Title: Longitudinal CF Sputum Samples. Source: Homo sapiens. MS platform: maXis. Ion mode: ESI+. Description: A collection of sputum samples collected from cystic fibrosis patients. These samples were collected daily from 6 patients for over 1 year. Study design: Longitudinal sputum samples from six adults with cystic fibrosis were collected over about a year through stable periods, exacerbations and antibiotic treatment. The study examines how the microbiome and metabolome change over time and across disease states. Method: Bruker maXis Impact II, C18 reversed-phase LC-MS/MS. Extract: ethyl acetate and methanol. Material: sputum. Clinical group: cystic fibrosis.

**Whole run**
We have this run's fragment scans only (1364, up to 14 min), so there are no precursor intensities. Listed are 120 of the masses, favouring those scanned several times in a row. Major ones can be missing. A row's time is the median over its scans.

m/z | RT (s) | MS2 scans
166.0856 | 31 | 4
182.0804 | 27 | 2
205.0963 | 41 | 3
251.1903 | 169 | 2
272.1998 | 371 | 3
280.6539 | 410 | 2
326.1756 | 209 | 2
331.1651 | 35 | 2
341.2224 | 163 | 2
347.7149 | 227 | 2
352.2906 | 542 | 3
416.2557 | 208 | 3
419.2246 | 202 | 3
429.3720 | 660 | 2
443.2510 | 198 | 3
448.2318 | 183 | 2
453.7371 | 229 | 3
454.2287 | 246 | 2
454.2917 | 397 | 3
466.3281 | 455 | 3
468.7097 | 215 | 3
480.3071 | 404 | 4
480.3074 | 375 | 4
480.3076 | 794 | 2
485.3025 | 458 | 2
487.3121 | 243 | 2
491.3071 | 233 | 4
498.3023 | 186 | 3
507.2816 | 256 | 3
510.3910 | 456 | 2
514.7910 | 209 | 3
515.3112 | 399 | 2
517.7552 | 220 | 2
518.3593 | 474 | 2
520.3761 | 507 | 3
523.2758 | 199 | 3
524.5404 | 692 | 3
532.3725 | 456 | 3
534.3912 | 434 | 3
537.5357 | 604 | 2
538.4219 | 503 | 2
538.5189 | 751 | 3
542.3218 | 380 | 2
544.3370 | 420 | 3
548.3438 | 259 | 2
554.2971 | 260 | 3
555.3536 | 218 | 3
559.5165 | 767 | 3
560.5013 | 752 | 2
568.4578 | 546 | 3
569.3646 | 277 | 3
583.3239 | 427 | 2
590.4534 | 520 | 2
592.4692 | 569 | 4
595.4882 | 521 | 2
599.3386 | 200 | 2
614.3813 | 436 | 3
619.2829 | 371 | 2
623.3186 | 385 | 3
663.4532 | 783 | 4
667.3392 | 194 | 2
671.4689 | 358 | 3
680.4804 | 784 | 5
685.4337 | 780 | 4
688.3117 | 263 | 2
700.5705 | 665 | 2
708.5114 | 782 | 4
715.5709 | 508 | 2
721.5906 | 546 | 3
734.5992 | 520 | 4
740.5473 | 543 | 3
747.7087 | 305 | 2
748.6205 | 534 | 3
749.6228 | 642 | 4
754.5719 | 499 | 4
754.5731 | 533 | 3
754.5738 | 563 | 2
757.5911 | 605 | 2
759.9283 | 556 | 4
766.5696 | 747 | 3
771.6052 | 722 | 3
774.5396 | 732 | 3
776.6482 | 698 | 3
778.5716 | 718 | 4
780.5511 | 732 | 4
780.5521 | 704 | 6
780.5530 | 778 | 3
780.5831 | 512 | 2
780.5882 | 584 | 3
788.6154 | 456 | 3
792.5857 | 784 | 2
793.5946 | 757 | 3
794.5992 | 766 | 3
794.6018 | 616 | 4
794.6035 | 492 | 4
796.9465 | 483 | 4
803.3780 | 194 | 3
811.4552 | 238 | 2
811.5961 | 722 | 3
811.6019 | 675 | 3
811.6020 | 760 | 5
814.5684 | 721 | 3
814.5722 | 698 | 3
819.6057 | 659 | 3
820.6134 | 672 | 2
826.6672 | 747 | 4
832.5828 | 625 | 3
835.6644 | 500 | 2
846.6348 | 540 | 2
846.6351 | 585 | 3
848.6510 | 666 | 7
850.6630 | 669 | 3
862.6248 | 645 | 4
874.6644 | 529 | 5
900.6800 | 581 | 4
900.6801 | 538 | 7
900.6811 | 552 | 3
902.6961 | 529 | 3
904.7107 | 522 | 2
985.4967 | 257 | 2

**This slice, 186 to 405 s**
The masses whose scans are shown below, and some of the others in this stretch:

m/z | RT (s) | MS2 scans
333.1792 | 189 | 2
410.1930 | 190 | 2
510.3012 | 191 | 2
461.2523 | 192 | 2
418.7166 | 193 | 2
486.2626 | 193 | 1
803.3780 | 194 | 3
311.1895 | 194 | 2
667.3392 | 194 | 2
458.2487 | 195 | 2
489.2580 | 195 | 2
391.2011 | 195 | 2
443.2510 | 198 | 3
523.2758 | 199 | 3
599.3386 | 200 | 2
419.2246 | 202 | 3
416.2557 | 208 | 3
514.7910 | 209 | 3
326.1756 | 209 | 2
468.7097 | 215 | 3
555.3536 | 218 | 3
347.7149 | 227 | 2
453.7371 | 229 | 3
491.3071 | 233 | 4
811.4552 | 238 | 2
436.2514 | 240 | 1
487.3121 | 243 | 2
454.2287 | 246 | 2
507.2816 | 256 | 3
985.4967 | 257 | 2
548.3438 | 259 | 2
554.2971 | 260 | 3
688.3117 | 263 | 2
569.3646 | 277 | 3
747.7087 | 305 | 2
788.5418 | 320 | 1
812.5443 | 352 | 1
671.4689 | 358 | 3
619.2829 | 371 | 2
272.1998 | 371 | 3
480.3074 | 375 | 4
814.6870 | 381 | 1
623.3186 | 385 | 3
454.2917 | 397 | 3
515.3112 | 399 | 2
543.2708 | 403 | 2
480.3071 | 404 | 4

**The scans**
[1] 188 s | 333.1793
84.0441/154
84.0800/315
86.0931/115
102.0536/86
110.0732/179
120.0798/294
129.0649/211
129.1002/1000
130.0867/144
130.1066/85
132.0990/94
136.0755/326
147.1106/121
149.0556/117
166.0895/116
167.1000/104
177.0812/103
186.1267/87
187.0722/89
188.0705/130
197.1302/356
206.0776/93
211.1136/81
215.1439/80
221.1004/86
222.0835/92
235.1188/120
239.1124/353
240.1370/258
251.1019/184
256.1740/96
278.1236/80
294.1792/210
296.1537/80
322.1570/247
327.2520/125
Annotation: Fragments with one fitting formula: 136.0755 C8H10NO+, 129.0649 C5H9N2O2+, 120.0798 C8H10N+, 102.0536 C4H8NO2+, 84.0800 C5H10N+, 84.0441 C4H6NO+.

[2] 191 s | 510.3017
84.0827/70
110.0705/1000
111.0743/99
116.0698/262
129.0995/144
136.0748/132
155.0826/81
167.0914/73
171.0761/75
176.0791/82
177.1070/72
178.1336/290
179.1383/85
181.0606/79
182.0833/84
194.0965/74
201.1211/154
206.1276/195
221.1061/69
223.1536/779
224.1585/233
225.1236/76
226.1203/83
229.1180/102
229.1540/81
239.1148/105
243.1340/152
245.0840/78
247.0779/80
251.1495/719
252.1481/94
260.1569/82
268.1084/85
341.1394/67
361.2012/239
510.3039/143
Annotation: Ion C23H40N7O6+, likely [M+H]+ of C23H39N7O6; structure open. (p = 0.84).
Fragment ions: 510.3039 = C23H40N7O6+ (precursor) | 361.2012 = C22H25N4O+ | 252.1481 = C16H18N3+ | 251.1495 = C12H19N4O2+ | 247.0779 = C6H11N6O5+ | 243.1340 = C12H15N6+ | 229.1540 = C11H21N2O3+ | 226.1203 = C15H16NO+ | 221.1061 = C15H13N2+ | 206.1276 = C11H16N3O+ | 181.0606 = C8H9N2O3+ | 178.1336 = C10H16N3+ | 171.0761 = C7H11N2O3+ | 136.0748 = C8H10NO+ | 116.0698 = C5H10NO2+ | 110.0705 = C5H8N3+

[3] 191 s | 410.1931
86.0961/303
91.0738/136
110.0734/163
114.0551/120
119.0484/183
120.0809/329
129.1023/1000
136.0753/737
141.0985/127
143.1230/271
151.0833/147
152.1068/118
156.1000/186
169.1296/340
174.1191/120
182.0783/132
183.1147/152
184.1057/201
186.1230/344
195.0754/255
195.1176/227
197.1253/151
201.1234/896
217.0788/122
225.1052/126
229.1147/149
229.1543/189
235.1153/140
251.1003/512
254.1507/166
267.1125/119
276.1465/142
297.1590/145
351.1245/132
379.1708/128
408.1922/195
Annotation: [M+H]+ of C19H27N3O7; a weak lead is Leu-Asp-Tyr, CC(C)CC(N)C(=O)NC(CC(=O)O)C(=O)NC(Cc1ccc(O)cc1)C(=O)O or something close to it. A better scan would help confirm this. (p = 0.51).
Fragment ions: 379.1708 = C18H25N3O6+• | 297.1590 = C18H21N2O2+ | 276.1465 = C18H18N3+ | 267.1125 = C16H15N2O2+ | 254.1507 = C14H22O4+• | 251.1003 = C12H15N2O4+ | 235.1153 = C10H19O6+ | 229.1543 = C11H21N2O3+ | 195.0754 = C9H11N2O3+ | 186.1230 = C8H16N3O2+ | 183.1147 = C14H15+ | 156.1000 = C8H14NO2+ | 152.1068 = C9H14NO+ | 136.0753 = C8H10NO+ | 129.1023 = C6H13N2O+ | 120.0809 = C8H10N+ | 119.0484 = C8H7O+ | 114.0551 = C5H8NO2+ | 86.0961 = C5H12N+

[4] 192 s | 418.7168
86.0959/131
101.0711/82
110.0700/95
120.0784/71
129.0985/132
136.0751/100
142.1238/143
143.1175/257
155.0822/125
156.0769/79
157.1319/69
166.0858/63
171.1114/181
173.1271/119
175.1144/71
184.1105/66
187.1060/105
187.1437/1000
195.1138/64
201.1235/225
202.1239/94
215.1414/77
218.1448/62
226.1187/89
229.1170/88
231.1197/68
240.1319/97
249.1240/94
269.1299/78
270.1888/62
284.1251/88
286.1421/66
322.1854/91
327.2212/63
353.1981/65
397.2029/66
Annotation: Fragments with one fitting formula: 143.1175 C7H15N2O+, 136.0751 C8H10NO+, 110.0700 C5H8N3+, 101.0711 C4H9N2O+, 86.0959 C5H12N+.

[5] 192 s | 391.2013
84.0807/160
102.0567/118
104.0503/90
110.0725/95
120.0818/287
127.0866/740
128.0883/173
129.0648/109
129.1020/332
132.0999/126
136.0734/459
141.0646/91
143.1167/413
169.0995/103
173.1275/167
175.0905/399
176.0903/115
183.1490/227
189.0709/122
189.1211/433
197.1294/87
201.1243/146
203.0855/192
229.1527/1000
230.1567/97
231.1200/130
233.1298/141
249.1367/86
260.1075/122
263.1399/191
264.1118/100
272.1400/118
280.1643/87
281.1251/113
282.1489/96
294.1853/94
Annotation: Fragments with one fitting formula: 169.0995 C13H13+, 141.0646 C6H9N2O2+, 129.1020 C6H13N2O+, 129.0648 C5H9N2O2+, 127.0866 C6H11N2O+, 84.0807 C5H10N+.

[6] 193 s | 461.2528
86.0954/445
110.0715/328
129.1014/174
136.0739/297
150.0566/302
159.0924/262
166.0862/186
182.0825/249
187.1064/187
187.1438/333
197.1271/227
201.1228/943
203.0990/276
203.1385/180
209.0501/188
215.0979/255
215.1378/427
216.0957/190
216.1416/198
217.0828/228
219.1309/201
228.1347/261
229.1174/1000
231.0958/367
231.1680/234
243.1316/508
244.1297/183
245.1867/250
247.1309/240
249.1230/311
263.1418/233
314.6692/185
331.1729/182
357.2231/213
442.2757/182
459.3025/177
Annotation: Fragments with one fitting formula: 166.0862 C9H12NO2+, 86.0954 C5H12N+.

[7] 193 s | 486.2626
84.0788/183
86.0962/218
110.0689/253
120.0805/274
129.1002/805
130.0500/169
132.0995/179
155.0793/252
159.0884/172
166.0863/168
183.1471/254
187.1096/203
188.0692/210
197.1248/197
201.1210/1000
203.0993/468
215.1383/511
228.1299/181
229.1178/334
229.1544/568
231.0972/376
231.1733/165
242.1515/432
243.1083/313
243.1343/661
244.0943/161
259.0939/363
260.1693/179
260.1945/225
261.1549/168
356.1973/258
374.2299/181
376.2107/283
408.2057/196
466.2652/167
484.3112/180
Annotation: Fragments with one fitting formula: 130.0500 C5H8NO3+, 120.0805 C8H10N+, 86.0962 C5H12N+.

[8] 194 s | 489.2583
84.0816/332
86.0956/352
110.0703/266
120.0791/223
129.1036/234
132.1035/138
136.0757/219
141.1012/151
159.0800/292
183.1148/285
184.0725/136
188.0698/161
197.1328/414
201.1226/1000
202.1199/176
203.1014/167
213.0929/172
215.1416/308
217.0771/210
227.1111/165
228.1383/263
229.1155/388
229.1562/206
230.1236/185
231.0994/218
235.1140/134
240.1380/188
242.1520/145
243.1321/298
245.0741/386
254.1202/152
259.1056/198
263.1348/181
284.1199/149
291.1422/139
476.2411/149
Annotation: Fragments with one fitting formula: 136.0757 C8H10NO+, 110.0703 C5H8N3+, 86.0956 C5H12N+.

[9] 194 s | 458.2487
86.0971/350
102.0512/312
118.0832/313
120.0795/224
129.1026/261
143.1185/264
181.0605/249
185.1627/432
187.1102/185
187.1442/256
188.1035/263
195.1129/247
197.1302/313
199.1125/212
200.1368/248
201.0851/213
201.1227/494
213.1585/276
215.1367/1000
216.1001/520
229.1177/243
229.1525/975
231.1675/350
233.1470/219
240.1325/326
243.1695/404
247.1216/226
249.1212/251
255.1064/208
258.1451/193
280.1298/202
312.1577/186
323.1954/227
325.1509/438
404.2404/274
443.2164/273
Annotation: Formula candidates: C21H36N3O8+ 0.09. Fragments with one fitting formula: 120.0795 C8H10N+.

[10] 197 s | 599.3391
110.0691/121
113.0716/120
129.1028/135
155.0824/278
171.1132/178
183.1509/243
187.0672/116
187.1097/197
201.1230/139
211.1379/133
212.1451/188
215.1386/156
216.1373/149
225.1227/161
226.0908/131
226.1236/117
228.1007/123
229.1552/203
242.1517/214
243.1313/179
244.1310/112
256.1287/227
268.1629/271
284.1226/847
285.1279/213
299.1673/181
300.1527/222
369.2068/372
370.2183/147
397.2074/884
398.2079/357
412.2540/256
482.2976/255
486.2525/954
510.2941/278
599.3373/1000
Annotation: Ion C27H47N6O9+, likely [M+H]+ of C27H46N6O9; structure open. (p = 0.77).
Fragment ions: 599.3373 = C27H47N6O9+ (precursor) | 510.2941 = C27H38N6O4+• | 486.2525 = C21H36N5O8+ | 369.2068 = C12H29N6O7+ | 300.1527 = C13H22N3O5+ | 284.1226 = C12H18N3O5+ | 268.1629 = C13H22N3O3+ | 256.1287 = C11H18N3O4+ | 244.1310 = C15H18NO2+ | 242.1517 = C16H20NO+ | 229.1552 = C14H19N3+• | 228.1007 = C14H14NO2+ | 225.1227 = C11H17N2O3+ | 216.1373 = C14H18NO+ | 215.1386 = C10H19N2O3+ | 211.1379 = C6H19N4O4+ | 201.1230 = C9H17N2O3+ | 187.1097 = C13H15O+

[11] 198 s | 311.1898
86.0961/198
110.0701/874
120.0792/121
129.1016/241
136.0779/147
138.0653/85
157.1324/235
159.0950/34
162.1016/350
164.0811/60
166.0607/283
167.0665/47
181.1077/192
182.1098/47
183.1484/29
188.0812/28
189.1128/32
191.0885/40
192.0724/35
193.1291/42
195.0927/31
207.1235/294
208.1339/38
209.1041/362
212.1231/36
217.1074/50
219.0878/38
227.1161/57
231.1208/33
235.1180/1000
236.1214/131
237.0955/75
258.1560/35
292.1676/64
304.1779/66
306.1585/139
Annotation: Fragments with one fitting formula: 120.0792 C8H10N+, 110.0701 C5H8N3+, 86.0961 C5H12N+.

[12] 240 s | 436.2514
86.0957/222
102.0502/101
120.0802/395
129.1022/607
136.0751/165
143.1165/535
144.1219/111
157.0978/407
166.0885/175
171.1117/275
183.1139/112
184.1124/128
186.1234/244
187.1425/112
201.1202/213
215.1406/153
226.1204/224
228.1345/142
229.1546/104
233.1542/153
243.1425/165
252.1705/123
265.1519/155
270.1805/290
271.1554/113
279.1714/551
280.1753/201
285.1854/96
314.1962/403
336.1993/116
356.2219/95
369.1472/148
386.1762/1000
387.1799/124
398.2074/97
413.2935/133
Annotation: Fragments with one fitting formula: 136.0751 C8H10NO+, 129.1022 C6H13N2O+, 120.0802 C8H10N+, 86.0957 C5H12N+.

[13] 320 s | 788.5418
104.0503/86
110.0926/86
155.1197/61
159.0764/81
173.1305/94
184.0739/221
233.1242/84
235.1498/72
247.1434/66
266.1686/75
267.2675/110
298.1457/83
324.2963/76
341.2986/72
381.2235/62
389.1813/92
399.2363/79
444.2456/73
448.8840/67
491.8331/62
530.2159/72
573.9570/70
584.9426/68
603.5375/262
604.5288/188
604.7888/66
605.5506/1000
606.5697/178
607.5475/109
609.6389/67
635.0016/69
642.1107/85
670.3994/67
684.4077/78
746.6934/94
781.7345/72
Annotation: Best ion formula, uncertain: C42H79NO10P+. (p = 0.79). Class: Glycerophospholipids.
Fragment ions: 604.5288 = C38H70NO4+ | 399.2363 = C21H35O7+ | 381.2235 = C21H33O6+ | 267.2675 = C18H35O+ | 247.1434 = C12H24O3P+ | 173.1305 = C13H17+

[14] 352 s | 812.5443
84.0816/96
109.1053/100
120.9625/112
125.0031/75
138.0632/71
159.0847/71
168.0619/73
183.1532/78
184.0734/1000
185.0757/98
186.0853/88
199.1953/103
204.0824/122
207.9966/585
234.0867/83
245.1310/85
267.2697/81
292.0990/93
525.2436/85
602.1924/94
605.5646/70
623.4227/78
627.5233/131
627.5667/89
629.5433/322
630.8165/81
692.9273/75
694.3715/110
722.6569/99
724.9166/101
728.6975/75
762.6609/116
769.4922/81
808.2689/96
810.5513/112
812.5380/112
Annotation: Best ion formula, uncertain: C44H79NO10P+.

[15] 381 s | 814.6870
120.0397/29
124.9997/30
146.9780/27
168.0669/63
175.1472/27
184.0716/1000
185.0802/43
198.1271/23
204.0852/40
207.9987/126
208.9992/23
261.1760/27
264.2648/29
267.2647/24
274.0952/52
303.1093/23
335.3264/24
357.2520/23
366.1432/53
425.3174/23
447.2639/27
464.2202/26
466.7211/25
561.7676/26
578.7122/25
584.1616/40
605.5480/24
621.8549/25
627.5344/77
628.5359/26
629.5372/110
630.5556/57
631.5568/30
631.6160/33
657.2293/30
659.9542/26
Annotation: Likely the lipid SM 42:2;O2 (C47H93N2O6P, [M+H]+). The selected precursor is its M+1 isotope peak. (p = 0.84)

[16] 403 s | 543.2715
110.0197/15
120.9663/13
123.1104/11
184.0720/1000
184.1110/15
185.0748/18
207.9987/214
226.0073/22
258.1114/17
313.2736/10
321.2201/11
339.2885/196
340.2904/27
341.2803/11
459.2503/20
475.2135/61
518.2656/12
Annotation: Formula candidates: C26H43N2O8S+ 0.09.

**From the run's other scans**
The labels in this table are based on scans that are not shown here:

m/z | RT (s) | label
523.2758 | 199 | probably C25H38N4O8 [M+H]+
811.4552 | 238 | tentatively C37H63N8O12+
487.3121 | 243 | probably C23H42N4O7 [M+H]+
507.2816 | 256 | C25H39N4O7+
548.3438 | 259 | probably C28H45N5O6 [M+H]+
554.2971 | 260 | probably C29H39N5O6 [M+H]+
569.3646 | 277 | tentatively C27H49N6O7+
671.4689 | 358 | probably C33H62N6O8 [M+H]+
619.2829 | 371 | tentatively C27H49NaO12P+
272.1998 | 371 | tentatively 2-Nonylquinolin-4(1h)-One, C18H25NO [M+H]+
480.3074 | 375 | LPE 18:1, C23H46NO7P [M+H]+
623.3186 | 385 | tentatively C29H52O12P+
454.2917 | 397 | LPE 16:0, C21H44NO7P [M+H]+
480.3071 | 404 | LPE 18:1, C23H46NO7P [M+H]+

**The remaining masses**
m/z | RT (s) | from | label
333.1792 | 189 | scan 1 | no label
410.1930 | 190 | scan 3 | tentatively Leu-Asp-Tyr or an isomer, C19H27N3O7 [M+H]+
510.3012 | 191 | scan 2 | probably C23H39N7O6 [M+H]+
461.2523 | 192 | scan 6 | no label
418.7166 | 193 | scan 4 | no label
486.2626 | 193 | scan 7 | no label
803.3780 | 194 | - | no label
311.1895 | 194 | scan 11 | no label
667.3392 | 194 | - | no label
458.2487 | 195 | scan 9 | no label
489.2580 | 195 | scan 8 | no label
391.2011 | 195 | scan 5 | no label
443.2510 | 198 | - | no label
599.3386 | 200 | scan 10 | probably C27H46N6O9 [M+H]+
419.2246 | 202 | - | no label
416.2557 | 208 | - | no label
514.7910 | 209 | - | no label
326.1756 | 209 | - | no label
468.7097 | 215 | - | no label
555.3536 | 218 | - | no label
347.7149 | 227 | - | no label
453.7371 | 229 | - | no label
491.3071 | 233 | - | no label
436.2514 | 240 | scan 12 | no label
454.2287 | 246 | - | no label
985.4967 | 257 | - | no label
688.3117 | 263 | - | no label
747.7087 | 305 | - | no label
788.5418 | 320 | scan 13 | tentatively C42H79NO10P+
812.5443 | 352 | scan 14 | tentatively C44H79NO10P+
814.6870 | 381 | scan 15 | perhaps an isotope peak of C47H94N2O6P+
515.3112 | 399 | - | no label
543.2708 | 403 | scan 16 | no label